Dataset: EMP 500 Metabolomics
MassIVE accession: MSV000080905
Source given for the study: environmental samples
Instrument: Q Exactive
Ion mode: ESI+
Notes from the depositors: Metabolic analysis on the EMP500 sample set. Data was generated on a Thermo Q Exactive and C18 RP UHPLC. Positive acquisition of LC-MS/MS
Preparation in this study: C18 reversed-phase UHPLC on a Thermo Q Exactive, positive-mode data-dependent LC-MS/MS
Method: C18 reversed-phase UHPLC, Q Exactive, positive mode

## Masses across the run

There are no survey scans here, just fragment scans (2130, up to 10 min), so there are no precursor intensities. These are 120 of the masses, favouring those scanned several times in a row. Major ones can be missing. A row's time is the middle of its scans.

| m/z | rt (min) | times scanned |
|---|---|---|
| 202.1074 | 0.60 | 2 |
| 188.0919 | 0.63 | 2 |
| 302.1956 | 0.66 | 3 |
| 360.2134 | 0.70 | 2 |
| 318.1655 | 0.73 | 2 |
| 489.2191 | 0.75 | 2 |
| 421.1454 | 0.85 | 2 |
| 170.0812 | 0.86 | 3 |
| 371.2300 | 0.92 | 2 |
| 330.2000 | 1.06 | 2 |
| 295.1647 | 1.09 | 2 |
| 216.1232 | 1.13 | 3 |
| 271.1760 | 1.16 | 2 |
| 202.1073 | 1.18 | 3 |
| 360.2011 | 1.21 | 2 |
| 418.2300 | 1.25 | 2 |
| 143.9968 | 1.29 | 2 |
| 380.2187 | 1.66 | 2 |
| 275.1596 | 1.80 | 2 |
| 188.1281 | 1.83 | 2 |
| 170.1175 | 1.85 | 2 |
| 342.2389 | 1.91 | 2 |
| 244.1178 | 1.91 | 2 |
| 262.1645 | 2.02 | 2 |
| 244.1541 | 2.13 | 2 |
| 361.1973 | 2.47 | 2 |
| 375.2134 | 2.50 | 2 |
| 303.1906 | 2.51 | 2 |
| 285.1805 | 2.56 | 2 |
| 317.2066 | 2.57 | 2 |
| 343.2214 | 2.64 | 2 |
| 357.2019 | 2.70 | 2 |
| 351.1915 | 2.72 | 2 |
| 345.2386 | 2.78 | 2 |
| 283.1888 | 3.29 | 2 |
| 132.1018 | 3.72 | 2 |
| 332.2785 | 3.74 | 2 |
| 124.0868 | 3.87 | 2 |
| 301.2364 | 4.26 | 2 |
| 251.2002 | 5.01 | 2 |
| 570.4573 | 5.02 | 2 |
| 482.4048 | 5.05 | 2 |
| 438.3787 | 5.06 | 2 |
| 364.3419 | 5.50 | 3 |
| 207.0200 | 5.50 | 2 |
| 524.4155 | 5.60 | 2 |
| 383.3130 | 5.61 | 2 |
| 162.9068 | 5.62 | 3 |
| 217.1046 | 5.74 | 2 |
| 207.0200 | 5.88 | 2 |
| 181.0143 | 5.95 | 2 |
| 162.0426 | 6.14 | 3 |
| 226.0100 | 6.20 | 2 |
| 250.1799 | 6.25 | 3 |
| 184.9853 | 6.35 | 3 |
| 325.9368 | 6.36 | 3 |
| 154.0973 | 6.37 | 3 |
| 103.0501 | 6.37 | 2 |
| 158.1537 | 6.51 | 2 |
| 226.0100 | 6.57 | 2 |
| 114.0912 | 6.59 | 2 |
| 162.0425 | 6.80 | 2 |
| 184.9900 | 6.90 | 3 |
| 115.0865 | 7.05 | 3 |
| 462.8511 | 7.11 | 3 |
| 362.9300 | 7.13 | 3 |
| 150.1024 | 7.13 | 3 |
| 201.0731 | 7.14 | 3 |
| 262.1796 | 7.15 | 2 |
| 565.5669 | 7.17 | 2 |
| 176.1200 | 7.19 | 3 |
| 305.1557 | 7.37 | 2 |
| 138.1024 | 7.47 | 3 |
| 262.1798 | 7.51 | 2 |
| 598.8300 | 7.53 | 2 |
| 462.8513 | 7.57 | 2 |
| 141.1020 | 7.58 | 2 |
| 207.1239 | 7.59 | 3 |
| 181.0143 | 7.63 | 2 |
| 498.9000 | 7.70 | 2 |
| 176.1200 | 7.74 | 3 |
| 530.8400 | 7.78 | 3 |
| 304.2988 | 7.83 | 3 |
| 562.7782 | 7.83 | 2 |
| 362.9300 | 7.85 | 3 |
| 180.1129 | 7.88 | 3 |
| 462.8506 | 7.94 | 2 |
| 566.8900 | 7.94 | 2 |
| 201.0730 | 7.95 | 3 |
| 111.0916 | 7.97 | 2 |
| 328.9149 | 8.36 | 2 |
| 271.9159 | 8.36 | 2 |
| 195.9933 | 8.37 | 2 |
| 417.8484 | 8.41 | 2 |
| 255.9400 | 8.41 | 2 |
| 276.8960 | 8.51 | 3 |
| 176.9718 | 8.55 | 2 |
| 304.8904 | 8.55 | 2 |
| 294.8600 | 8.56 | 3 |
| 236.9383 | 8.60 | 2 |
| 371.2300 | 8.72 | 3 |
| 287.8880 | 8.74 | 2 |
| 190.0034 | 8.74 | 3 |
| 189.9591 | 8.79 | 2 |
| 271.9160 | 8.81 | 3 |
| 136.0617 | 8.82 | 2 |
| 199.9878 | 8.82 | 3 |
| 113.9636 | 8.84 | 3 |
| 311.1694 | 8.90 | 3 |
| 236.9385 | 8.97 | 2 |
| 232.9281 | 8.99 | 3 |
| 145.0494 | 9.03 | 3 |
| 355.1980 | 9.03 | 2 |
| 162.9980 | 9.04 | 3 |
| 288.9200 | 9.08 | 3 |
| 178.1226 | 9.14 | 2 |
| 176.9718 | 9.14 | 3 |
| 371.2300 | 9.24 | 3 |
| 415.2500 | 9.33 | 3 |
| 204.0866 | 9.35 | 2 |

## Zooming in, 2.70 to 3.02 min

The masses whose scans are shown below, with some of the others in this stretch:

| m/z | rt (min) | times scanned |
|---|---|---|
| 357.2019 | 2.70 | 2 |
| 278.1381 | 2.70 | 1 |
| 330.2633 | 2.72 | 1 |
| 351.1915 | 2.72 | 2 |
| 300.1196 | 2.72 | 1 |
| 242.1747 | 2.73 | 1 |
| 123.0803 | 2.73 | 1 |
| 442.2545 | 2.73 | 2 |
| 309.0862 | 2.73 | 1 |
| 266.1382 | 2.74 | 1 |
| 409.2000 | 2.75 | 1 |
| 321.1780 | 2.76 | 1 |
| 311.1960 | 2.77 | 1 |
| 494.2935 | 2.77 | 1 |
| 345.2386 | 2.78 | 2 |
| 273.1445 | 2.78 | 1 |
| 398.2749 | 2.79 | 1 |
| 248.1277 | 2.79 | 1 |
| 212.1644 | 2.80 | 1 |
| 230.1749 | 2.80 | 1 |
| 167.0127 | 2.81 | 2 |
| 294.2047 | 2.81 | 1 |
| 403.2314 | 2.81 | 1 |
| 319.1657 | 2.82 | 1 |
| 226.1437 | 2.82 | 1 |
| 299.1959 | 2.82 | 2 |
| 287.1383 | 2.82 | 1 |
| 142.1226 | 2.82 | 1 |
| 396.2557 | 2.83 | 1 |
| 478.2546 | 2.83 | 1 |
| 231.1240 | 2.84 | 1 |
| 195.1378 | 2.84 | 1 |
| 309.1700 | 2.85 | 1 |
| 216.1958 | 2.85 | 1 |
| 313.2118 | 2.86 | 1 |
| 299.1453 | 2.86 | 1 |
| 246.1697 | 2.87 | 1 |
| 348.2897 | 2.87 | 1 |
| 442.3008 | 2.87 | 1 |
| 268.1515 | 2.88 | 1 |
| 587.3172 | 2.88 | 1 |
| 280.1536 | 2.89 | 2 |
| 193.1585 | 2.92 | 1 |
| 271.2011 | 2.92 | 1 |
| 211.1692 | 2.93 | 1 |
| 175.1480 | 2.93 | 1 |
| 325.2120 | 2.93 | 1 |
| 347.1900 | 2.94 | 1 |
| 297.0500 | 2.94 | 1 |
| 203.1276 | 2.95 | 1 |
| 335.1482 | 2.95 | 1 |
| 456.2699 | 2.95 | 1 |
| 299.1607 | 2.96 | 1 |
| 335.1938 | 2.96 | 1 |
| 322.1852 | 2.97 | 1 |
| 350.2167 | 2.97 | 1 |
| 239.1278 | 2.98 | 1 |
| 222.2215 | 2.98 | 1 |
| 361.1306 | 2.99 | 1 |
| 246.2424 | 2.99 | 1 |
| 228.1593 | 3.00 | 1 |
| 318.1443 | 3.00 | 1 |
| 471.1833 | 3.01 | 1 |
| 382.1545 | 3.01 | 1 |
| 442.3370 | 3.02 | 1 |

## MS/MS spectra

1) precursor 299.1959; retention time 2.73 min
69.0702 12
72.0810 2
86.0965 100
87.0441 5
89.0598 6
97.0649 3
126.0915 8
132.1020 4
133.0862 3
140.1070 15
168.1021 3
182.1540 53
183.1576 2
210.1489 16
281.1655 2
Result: Likely formula C15H26N2O4 ([M+H]+, ion C15H27N2O4+). Confidence 0.91. Likely class: Carboxylic acids and derivatives.
Assigned peaks:
m/z 69.0702 C5H9+
m/z 86.0965 C5H12N+
m/z 87.0441 C4H7O2+
m/z 126.0915 C7H12NO+
m/z 132.1020 C6H14NO2+
m/z 140.1070 C8H14NO+
m/z 182.1540 C11H20NO+
m/z 210.1489 C12H20NO2+

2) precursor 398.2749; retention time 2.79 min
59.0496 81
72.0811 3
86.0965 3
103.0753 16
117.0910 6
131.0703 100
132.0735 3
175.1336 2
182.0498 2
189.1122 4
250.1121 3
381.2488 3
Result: Likely formula C18H36O8 ([M+NH4]+, ion C18H40NO8+). Confidence 0.99. Likely class: Organooxygen compounds.
Structure candidates for C18H36O8 [M+NH4]+, most likely first:
CC(O)COC(C)COC(C)COC(C)COC(C)COC(C)C(=O)O (in silico), p=0.20
CC(O)COC(C)COC(C)COC(C)C(=O)OC(C)COC(C)CO, p=0.03
none of these, p=0.77
Assigned peaks:
m/z 59.0496 C3H7O+
m/z 103.0753 C5H11O2+
m/z 117.0910 C6H13O2+
m/z 131.0703 C6H11O3+
m/z 189.1122 C9H17O4+

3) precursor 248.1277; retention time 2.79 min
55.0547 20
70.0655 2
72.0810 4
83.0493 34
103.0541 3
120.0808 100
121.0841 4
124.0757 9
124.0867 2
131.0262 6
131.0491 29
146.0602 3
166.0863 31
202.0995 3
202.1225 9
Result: Likely formula C14H17NO3 ([M+H]+, ion C14H18NO3+). Confidence 0.98. Likely class: Carboxylic acids and derivatives.
Structure candidates for C14H17NO3 [M+H]+, most likely first:
2-(pent-2-enoylamino)-3-phenylpropanoic acid, CCC=CC(=O)NC(Cc1ccccc1)C(=O)O (in silico), p=0.09
2-(3-methylbut-2-enoylamino)-3-phenylpropanoic acid, CC(C)=CC(=O)NC(Cc1ccccc1)C(=O)O, p=0.05
none of these, p=0.86
Assigned peaks:
m/z 55.0547 C4H7+
m/z 72.0810 C4H10N+
m/z 83.0493 C5H7O+
m/z 120.0808 C8H10N+
m/z 124.0757 C7H10NO+
m/z 131.0491 C9H7O+
m/z 166.0863 C9H12NO2+
m/z 202.1225 C13H16NO+

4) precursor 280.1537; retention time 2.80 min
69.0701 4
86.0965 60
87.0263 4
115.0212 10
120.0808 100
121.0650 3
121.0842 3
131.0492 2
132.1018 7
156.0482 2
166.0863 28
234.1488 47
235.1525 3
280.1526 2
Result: Ion formula C15H22NO4+; adduct and structure open. Confidence 1.00. Likely class: Carboxylic acids and derivatives.
Assigned peaks:
m/z 86.0965 C5H12N+
m/z 120.0808 C8H10N+
m/z 132.1018 C6H14NO2+
m/z 166.0863 C9H12NO2+
m/z 234.1488 C14H20NO2+
m/z 280.1526 precursor

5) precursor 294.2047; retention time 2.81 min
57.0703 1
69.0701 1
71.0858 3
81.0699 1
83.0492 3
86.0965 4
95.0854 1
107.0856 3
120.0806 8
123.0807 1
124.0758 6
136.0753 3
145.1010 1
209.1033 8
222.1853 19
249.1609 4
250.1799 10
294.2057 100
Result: Ion formula C17H28NO3+; adduct and structure open. A better scan would help confirm this. Confidence 0.92.
Assigned peaks:
m/z 57.0703 C4H9+
m/z 69.0701 C5H9+
m/z 71.0858 C5H11+
m/z 81.0699 C6H9+
m/z 83.0492 C5H7O+
m/z 86.0965 C5H12N+
m/z 95.0854 C7H11+
m/z 107.0856 C8H11+
m/z 120.0806 C8H10N+
m/z 123.0807 C8H11O+
m/z 124.0758 C7H10NO+
m/z 136.0753 C8H10NO+
m/z 145.1010 C11H13+
m/z 222.1853 C14H24NO+
m/z 250.1799 C15H24NO2+
m/z 294.2057 precursor

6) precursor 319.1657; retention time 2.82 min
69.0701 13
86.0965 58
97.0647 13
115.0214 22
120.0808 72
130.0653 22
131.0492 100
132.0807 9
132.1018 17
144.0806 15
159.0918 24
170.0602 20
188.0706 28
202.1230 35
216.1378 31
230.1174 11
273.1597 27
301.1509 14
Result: Likely formula C17H22N2O4 ([M+H]+, ion C17H23N2O4+). Confidence 0.95.
Assigned peaks:
m/z 69.0701 C5H9+
m/z 86.0965 C5H12N+
m/z 97.0647 C6H9O+
m/z 120.0808 C8H10N+
m/z 130.0653 C9H8N+
m/z 131.0492 C9H7O+
m/z 132.0807 C9H10N+
m/z 132.1018 C6H14NO2+
m/z 144.0806 C10H10N+
m/z 159.0918 C10H11N2+
m/z 170.0602 C11H8NO+
m/z 188.0706 C11H10NO2+
m/z 202.1230 C13H16NO+
m/z 216.1378 C14H18NO+
m/z 230.1174 C14H16NO2+
m/z 273.1597 C16H21N2O2+

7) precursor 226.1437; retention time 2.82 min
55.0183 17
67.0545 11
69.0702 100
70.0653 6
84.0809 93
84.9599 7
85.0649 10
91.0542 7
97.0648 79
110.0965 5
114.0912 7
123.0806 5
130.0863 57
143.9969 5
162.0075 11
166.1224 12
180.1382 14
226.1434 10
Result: Likely formula C12H19NO3 ([M+H]+, ion C12H20NO3+). Confidence 0.85. Likely class: Carboxylic acids and derivatives.
Assigned peaks:
m/z 55.0183 C3H3O+
m/z 67.0545 C5H7+
m/z 69.0702 C5H9+
m/z 70.0653 C4H8N+
m/z 84.0809 C5H10N+
m/z 85.0649 C5H9O+
m/z 91.0542 C7H7+
m/z 97.0648 C6H9O+
m/z 110.0965 C7H12N+
m/z 114.0912 C6H12NO+
m/z 123.0806 C8H11O+
m/z 130.0863 C6H12NO2+
m/z 166.1224 C10H16NO+
m/z 180.1382 C11H18NO+
m/z 226.1434 precursor

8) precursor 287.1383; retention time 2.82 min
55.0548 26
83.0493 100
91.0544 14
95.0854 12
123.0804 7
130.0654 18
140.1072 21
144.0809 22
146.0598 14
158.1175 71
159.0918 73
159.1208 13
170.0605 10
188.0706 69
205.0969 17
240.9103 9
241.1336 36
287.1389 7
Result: Tentatively CC(C)=CC(=O)NC(Cc1c[nH]c2ccccc12)C(=O)O or a related isomer (C16H18N2O3, [M+H]+). Confidence 0.51. Likely class: Carboxylic acids and derivatives.
Assigned peaks:
m/z 55.0548 C4H7+
m/z 83.0493 C5H7O+
m/z 91.0544 C7H7+
m/z 95.0854 C7H11+
m/z 123.0804 C8H11O+
m/z 130.0654 C9H8N+
m/z 140.1072 C8H14NO+
m/z 144.0809 C10H10N+
m/z 146.0598 C9H8NO+
m/z 159.0918 C10H11N2+
m/z 170.0605 C11H8NO+
m/z 188.0706 C11H10NO2+
m/z 205.0969 C11H13N2O2+
m/z 241.1336 C15H17N2O+
m/z 287.1389 precursor

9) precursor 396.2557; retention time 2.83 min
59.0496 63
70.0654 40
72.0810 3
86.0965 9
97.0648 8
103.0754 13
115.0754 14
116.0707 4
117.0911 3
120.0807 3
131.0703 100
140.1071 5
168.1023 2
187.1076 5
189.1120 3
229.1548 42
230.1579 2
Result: Small ions: 97.0648 C6H9O+, 86.0965 C5H12N+, 70.0654 C4H8N+, 59.0496 C3H7O+. Commonly read as 70.0654 (proline immonium), though other structures fit. No formula scored well. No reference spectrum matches.

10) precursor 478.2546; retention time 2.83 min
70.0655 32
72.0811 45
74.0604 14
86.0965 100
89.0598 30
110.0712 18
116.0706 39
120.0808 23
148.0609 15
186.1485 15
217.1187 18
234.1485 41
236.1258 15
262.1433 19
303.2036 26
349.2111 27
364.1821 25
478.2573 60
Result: Neutral losses: C5H7NO3 to 349.2111. Small ions: 120.0808 C8H10N+, 116.0706 C5H10NO2+, 110.0712 C5H8N3+, 89.0598 C4H9O2+, 86.0965 C5H12N+, 74.0604 C3H8NO+, 72.0811 C4H10N+, 70.0655 C4H8N+. Commonly read as 120.0808 (phenylalanine immonium), 110.0712 (histidine immonium), 89.0598 (polyethylene glycol unit), though other structures fit. Candidate ion formulas, none certain: C24H36N3O7+, score 0.19. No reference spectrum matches.

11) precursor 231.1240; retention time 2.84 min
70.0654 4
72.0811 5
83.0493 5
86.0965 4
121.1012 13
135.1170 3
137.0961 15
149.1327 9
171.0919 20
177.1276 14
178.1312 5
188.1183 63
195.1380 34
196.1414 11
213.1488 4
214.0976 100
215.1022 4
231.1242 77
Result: Neutral losses: NH3 to 214.0976, HNCO to 188.1183. Small ions: 171.0919 C11H11N2+, 121.1012 C9H13+, 72.0811 C4H10N+. No formula scored well. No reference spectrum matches.

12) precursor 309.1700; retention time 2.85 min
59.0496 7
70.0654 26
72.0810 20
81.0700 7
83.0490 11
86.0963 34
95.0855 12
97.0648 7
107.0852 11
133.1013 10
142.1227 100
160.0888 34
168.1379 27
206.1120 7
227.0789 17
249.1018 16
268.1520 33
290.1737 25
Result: Small ions: 133.1013 C10H13+, 107.0852 C8H11+, 95.0855 C7H11+, 86.0963 C5H12N+, 81.0700 C6H9+, 72.0810 C4H10N+, 70.0654 C4H8N+, 59.0496 C3H7O+. Commonly read as 86.0963 (leucine or isoleucine immonium), 70.0654 (proline immonium), though other structures fit. Candidate ion formulas, none certain: C18H21N4O+, score 0.13. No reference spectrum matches.

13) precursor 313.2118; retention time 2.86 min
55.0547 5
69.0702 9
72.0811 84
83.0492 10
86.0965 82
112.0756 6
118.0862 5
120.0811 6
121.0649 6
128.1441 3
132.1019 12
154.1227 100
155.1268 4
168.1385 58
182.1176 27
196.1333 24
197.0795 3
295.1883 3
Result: Likely formula C16H28N2O4 ([M+H]+, ion C16H29N2O4+). Confidence 0.99. Likely class: Carboxylic acids and derivatives.
Assigned peaks:
m/z 55.0547 C4H7+
m/z 69.0702 C5H9+
m/z 72.0811 C4H10N+
m/z 83.0492 C5H7O+
m/z 86.0965 C5H12N+
m/z 112.0756 C6H10NO+
m/z 118.0862 C5H12NO2+
m/z 120.0811 C8H10N+
m/z 121.0649 C8H9O+
m/z 132.1019 C6H14NO2+
m/z 154.1227 C9H16NO+
m/z 168.1385 C10H18NO+
m/z 182.1176 C10H16NO2+
m/z 196.1333 C11H18NO2+

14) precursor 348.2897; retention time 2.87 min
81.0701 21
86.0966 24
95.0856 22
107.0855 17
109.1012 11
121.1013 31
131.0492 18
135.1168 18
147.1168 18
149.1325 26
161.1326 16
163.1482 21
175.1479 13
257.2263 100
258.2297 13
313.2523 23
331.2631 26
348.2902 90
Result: Ion formula C22H38NO2+; adduct and structure open. Confidence 1.00. Likely class: Steroids and steroid derivatives.
Assigned peaks:
m/z 81.0701 C6H9+
m/z 86.0966 C5H12N+
m/z 95.0856 C7H11+
m/z 107.0855 C8H11+
m/z 109.1012 C8H13+
m/z 121.1013 C9H13+
m/z 131.0492 C9H7O+
m/z 135.1168 C10H15+
m/z 147.1168 C11H15+
m/z 149.1325 C11H17+
m/z 161.1326 C12H17+
m/z 163.1482 C12H19+
m/z 175.1479 C13H19+
m/z 257.2263 C19H29+
m/z 313.2523 C22H33O+
m/z 331.2631 C22H35O2+
m/z 348.2902 precursor

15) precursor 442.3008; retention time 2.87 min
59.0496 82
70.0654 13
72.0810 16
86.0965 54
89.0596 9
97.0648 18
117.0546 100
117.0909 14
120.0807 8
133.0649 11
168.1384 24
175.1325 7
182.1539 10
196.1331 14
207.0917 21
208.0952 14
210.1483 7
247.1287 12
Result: Best ion formula, uncertain: C20H44NO9+. Confidence 0.76.
Assigned peaks:
m/z 59.0496 C3H7O+
m/z 89.0596 C4H9O2+
m/z 97.0648 C6H9O+
m/z 117.0546 C5H9O3+
m/z 117.0909 C6H13O2+
m/z 133.0649 C9H9O+
m/z 168.1384 C10H18NO+
m/z 175.1325 C9H19O3+
m/z 182.1539 C11H20NO+
m/z 196.1331 C11H18NO2+
m/z 210.1483 C12H20NO2+

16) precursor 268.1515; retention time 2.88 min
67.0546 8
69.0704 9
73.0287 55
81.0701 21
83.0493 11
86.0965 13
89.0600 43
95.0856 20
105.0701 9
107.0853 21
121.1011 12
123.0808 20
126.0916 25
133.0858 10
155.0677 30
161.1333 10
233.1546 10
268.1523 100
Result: Best ion formula, uncertain: C12H23NNaO4+. Another ion of the same compound would help confirm this. Confidence 0.90.
Assigned peaks:
m/z 67.0546 C5H7+
m/z 69.0704 C5H9+
m/z 73.0287 C3H5O2+
m/z 81.0701 C6H9+
m/z 83.0493 C5H7O+
m/z 86.0965 C5H12N+
m/z 89.0600 C4H9O2+
m/z 95.0856 C7H11+
m/z 105.0701 C8H9+
m/z 107.0853 C8H11+
m/z 121.1011 C9H13+
m/z 123.0808 C8H11O+
m/z 126.0916 C7H12NO+
m/z 133.0858 C6H13O3+
m/z 155.0677 C6H12NaO3+
m/z 268.1523 precursor

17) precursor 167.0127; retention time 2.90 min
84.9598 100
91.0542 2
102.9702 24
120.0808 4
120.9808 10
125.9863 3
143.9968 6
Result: Likely inorganic or metal-containing ion. Confidence 0.80.

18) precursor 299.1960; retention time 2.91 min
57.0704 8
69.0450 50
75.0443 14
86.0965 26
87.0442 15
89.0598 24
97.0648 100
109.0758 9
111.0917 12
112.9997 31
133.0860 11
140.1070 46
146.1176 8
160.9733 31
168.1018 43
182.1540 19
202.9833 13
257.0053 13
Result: Likely formula C15H26N2O4 ([M+H]+, ion C15H27N2O4+). Confidence 0.81. Likely class: Carboxylic acids and derivatives. A better scan would help confirm this.
Assigned peaks:
m/z 57.0704 C4H9+
m/z 69.0450 C3H5N2+
m/z 75.0443 C3H7O2+
m/z 86.0965 C5H12N+
m/z 87.0442 C4H7O2+
m/z 97.0648 C6H9O+
m/z 109.0758 C6H9N2+
m/z 111.0917 C6H11N2+
m/z 140.1070 C8H14NO+
m/z 146.1176 C7H16NO2+
m/z 168.1018 C9H14NO2+
m/z 182.1540 C11H20NO+

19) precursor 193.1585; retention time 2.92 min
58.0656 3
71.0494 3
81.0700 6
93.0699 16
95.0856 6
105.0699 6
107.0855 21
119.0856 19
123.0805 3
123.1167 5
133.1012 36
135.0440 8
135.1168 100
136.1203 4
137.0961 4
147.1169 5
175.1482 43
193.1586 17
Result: Likely formula C13H20O ([M+H]+, ion C13H21O+). Confidence 0.78.
Structure candidates for C13H20O [M+H]+, most likely first:
1-(3-methyl-6-prop-1-en-2-ylcyclohex-2-en-1-yl)propan-2-one, C=C(C)C1CCC(C)=CC1CC(C)=O, p=0.09
CC(=O)CCC1=C(C)C=CCC1(C)C, p=0.08
none of these, p=0.83
Assigned peaks:
m/z 81.0700 C6H9+
m/z 93.0699 C7H9+
m/z 95.0856 C7H11+
m/z 105.0699 C8H9+
m/z 107.0855 C8H11+
m/z 119.0856 C9H11+
m/z 123.1167 C9H15+
m/z 133.1012 C10H13+
m/z 135.1168 C10H15+
m/z 137.0961 C9H13O+
m/z 147.1169 C11H15+
m/z 175.1482 C13H19+
m/z 193.1586 precursor

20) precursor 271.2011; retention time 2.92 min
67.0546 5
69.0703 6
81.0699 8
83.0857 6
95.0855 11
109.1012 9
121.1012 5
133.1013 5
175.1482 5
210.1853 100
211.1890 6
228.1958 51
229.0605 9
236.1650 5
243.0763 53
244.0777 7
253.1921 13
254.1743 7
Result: Likely formula C14H26N2O3 ([M+H]+, ion C14H27N2O3+). Confidence 0.92.
Assigned peaks:
m/z 67.0546 C5H7+
m/z 69.0703 C5H9+
m/z 81.0699 C6H9+
m/z 83.0857 C6H11+
m/z 95.0855 C7H11+
m/z 109.1012 C8H13+
m/z 121.1012 C9H13+
m/z 133.1013 C10H13+
m/z 175.1482 C13H19+
m/z 210.1853 C13H24NO+
m/z 228.1958 C13H26NO2+
m/z 236.1650 C14H22NO2+
m/z 253.1921 C14H25N2O2+
m/z 254.1743 C14H24NO3+

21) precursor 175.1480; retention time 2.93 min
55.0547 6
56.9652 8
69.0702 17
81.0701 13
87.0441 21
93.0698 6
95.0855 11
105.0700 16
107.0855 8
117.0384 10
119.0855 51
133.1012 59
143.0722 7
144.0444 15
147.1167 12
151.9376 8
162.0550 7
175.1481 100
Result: Appears at about the same time as scan 19, and together they fit one molecule, C13H20O, as [M+H]+ there and [M+H-H2O]+ here. The ion is then C13H19+.
Assigned peaks:
m/z 55.0547 C4H7+
m/z 69.0702 C5H9+
m/z 81.0701 C6H9+
m/z 93.0698 C7H9+
m/z 95.0855 C7H11+
m/z 105.0700 C8H9+
m/z 107.0855 C8H11+
m/z 119.0855 C9H11+
m/z 133.1012 C10H13+
m/z 147.1167 C11H15+
m/z 175.1481 precursor

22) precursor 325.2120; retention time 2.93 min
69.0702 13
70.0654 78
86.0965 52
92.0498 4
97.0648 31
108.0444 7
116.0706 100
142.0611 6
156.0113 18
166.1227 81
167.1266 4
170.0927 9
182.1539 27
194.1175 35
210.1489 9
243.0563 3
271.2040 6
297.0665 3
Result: Likely formula C17H28N2O4 ([M+H]+, ion C17H29N2O4+). Confidence 1.00. Likely class: Carboxylic acids and derivatives.
Assigned peaks:
m/z 69.0702 C5H9+
m/z 70.0654 C4H8N+
m/z 86.0965 C5H12N+
m/z 97.0648 C6H9O+
m/z 108.0444 C6H6NO+
m/z 116.0706 C5H10NO2+
m/z 166.1227 C10H16NO+
m/z 182.1539 C11H20NO+
m/z 194.1175 C11H16NO2+
m/z 210.1489 C12H20NO2+

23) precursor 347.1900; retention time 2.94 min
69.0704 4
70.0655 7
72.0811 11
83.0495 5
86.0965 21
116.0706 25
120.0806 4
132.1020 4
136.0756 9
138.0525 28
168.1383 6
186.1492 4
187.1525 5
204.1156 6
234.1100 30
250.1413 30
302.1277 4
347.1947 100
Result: Small ions: 132.1020 C6H14NO2+, 120.0806 C8H10N+, 116.0706 C5H10NO2+, 86.0965 C5H12N+, 83.0495 C5H7O+, 72.0811 C4H10N+, 70.0655 C4H8N+, 69.0704 C5H9+. Commonly read as 86.0965 (leucine or isoleucine immonium), 70.0655 (proline immonium), though other structures fit. No formula scored well. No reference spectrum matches.

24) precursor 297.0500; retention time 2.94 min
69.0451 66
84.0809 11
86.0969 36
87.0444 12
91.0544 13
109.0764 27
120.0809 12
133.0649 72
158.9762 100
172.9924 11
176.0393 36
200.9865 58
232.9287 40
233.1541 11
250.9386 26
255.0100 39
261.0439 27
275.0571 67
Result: Small ions: 109.0764 C6H9N2+, 91.0544 C7H7+, 87.0444 C4H7O2+, 86.0969 C5H12N+, 84.0809 C5H10N+, 69.0451 C3H5N2+. Commonly read as 86.0969 (leucine or isoleucine immonium), though other structures fit. No formula scored well. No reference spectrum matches.

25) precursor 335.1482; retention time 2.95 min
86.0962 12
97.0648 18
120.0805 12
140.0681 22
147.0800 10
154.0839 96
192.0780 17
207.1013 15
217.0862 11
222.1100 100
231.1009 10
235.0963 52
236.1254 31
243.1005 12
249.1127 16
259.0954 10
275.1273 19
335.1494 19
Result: Neutral losses: C2H4O2 to 275.1273. Small ions: 120.0805 C8H10N+, 97.0648 C6H9O+, 86.0962 C5H12N+. No formula scored well. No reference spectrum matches.

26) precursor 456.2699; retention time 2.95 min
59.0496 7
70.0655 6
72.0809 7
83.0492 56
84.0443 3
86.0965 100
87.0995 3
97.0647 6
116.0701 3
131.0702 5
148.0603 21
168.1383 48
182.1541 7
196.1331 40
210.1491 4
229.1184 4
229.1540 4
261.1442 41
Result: Likely formula C22H37N3O7 ([M+H]+, ion C22H38N3O7+). Confidence 0.95.
Assigned peaks:
m/z 59.0496 C3H7O+
m/z 70.0655 C4H8N+
m/z 72.0809 C4H10N+
m/z 83.0492 C5H7O+
m/z 86.0965 C5H12N+
m/z 97.0647 C6H9O+
m/z 131.0702 C6H11O3+
m/z 148.0603 C5H10NO4+
m/z 168.1383 C10H18NO+
m/z 182.1541 C11H20NO+
m/z 196.1331 C11H18NO2+
m/z 261.1442 C11H21N2O5+

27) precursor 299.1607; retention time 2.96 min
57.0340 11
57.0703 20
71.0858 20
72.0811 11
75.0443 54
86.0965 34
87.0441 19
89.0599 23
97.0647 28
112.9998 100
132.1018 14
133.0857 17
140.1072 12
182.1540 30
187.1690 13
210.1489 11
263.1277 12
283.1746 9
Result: Small ions: 140.1072 C8H14NO+, 89.0599 C4H9O2+, 87.0441 C4H7O2+, 86.0965 C5H12N+, 75.0443 C3H7O2+, 72.0811 C4H10N+, 71.0858 C5H11+, 57.0703 C4H9+, 57.0340 C3H5O+. Commonly read as 89.0599 (polyethylene glycol unit), 86.0965 (leucine or isoleucine immonium), though other structures fit. No formula scored well. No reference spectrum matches.

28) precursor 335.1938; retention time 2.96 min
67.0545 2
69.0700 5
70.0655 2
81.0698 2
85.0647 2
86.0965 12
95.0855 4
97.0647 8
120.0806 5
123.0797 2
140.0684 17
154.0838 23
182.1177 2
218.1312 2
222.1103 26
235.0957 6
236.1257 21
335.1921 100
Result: Likely formula C16H28N2O4 ([M+Na]+, ion C16H28N2NaO4+). Confidence 0.76. Likely class: Carboxylic acids and derivatives.
Assigned peaks:
m/z 67.0545 C5H7+
m/z 69.0700 C5H9+
m/z 70.0655 C4H8N+
m/z 81.0698 C6H9+
m/z 85.0647 C5H9O+
m/z 86.0965 C5H12N+
m/z 95.0855 C7H11+
m/z 97.0647 C6H9O+
m/z 120.0806 C8H10N+
m/z 123.0797 C8H11O+
m/z 140.0684 C5H11NNaO2+
m/z 154.0838 C6H13NNaO2+
m/z 182.1177 C10H16NO2+
m/z 222.1103 C10H17NNaO3+
m/z 236.1257 C11H19NNaO3+
m/z 335.1921 precursor

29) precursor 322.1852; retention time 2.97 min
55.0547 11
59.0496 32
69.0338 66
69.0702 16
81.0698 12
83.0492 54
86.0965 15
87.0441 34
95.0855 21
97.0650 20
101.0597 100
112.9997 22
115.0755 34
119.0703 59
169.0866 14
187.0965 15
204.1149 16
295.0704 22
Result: Likely formula C14H24O7 ([M+NH4]+, ion C14H28NO7+). Confidence 0.96. Likely class: Carboxylic acids and derivatives.
Structure candidates for C14H24O7 [M+NH4]+, most likely first:
COC(=O)CC(C)OC(=O)CC(C)OC(=O)CC(C)OC, p=0.14
CCC(CC(=O)OC(C)CC(=O)OC)OC(=O)CC(C)O (in silico), p=0.03
none of these, p=0.83
Assigned peaks:
m/z 55.0547 C4H7+
m/z 59.0496 C3H7O+
m/z 69.0338 C4H5O+
m/z 69.0702 C5H9+
m/z 81.0698 C6H9+
m/z 83.0492 C5H7O+
m/z 87.0441 C4H7O2+
m/z 95.0855 C7H11+
m/z 97.0650 C6H9O+
m/z 101.0597 C5H9O2+
m/z 115.0755 C6H11O2+
m/z 119.0703 C5H11O3+
m/z 169.0866 C9H13O3+
m/z 187.0965 C9H15O4+
m/z 204.1149 C13H16O2+•

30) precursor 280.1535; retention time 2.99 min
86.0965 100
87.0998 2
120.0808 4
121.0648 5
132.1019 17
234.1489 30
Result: Ion formula C15H22NO4+; adduct and structure open. Confidence 1.00. Likely class: Carboxylic acids and derivatives.
Assigned peaks:
m/z 86.0965 C5H12N+
m/z 121.0648 C8H9O+
m/z 132.1019 C6H14NO2+
m/z 234.1489 C14H20NO2+

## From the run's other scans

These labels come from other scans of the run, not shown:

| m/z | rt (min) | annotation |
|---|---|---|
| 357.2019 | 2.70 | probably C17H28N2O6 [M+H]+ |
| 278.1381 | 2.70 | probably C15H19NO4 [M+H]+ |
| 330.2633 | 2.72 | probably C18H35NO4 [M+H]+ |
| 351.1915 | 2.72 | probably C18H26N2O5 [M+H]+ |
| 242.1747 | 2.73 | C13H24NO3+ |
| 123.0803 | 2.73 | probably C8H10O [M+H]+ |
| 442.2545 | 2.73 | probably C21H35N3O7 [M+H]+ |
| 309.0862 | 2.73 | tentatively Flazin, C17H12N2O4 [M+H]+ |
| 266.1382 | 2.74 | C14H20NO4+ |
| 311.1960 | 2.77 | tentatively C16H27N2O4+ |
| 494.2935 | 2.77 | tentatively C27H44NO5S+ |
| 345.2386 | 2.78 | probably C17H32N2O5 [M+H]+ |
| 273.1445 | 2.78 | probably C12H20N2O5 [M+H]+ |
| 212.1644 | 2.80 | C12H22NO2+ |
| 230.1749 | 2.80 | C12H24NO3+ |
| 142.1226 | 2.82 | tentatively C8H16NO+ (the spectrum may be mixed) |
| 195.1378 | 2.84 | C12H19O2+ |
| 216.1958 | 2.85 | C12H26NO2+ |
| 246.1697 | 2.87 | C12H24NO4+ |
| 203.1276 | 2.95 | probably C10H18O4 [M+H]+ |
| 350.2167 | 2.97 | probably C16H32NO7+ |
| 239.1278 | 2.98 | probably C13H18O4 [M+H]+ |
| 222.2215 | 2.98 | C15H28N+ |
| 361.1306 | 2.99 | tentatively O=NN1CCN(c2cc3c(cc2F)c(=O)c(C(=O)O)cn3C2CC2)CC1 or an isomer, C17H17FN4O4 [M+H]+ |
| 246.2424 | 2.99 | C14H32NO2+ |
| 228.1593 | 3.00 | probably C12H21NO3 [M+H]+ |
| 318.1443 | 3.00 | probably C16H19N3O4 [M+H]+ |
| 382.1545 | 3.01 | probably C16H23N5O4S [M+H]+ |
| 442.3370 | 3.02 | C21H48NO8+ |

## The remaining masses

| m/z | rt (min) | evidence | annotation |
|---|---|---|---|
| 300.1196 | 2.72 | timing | probably [M+Na]+ of the molecule that gives 278.1381 (C15H19NO4) |
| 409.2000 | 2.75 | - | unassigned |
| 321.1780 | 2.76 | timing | probably [M+Na]+ of the molecule that gives 299.1959 (C15H26N2O4) |
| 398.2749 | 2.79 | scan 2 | probably C18H36O8 [M+NH4]+ |
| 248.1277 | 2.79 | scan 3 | probably C14H17NO3 [M+H]+ |
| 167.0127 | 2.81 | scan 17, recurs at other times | probably an inorganic or metal-containing ion (perhaps background, or a peak's tail) |
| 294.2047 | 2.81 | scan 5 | probably C17H28NO3+ |
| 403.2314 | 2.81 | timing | probably [M+Na]+ of the molecule that gives 398.2749 (C18H36O8) |
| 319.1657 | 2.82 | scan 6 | probably C17H22N2O4 [M+H]+ |
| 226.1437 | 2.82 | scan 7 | probably C12H19NO3 [M+H]+ |
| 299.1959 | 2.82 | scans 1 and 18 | probably C15H26N2O4 [M+H]+ |
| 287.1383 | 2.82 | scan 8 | tentatively CC(C)=CC(=O)NC(Cc1c[nH]c2ccccc12)C(=O)O or an isomer, C16H18N2O3 [M+H]+ |
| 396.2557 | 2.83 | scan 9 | unassigned |
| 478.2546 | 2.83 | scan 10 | unassigned |
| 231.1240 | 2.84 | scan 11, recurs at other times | unassigned (perhaps background, or a peak's tail) |
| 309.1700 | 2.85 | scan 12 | unassigned |
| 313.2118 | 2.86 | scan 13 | probably C16H28N2O4 [M+H]+ |
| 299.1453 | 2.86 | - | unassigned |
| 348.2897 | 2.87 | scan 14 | C22H38NO2+ |
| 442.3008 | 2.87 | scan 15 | tentatively C20H44NO9+ |
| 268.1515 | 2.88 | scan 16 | tentatively C12H23NNaO4+ |
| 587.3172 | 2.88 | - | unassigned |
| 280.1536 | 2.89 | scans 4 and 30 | C15H22NO4+ |
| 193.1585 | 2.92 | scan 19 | probably C13H20O [M+H]+ |
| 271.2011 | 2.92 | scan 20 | probably C14H26N2O3 [M+H]+ |
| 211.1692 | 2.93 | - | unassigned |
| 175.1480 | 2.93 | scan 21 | C13H19+ |
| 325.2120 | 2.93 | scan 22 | probably C17H28N2O4 [M+H]+ |
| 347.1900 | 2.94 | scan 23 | unassigned |
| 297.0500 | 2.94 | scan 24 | unassigned |
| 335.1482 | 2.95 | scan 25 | unassigned |
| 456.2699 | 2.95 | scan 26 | probably C22H37N3O7 [M+H]+ |
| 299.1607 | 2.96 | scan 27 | unassigned |
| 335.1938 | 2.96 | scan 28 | probably C16H28N2O4 [M+Na]+ |
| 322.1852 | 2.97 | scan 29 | probably C14H24O7 [M+NH4]+ |
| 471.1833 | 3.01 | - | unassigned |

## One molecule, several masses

- At 2.70 min, 2 masses probably come from one molecule, C15H19NO4: 278.1381 [M+H]+ and 300.1196 [M+Na]+.
- At 2.79 min, 2 masses probably come from one molecule, C18H36O8: 398.2749 [M+NH4]+ and 403.2314 [M+Na]+.
- At 2.82 min, 2 masses probably come from one molecule, C15H26N2O4: 299.1959 [M+H]+ and 321.1780 [M+Na]+.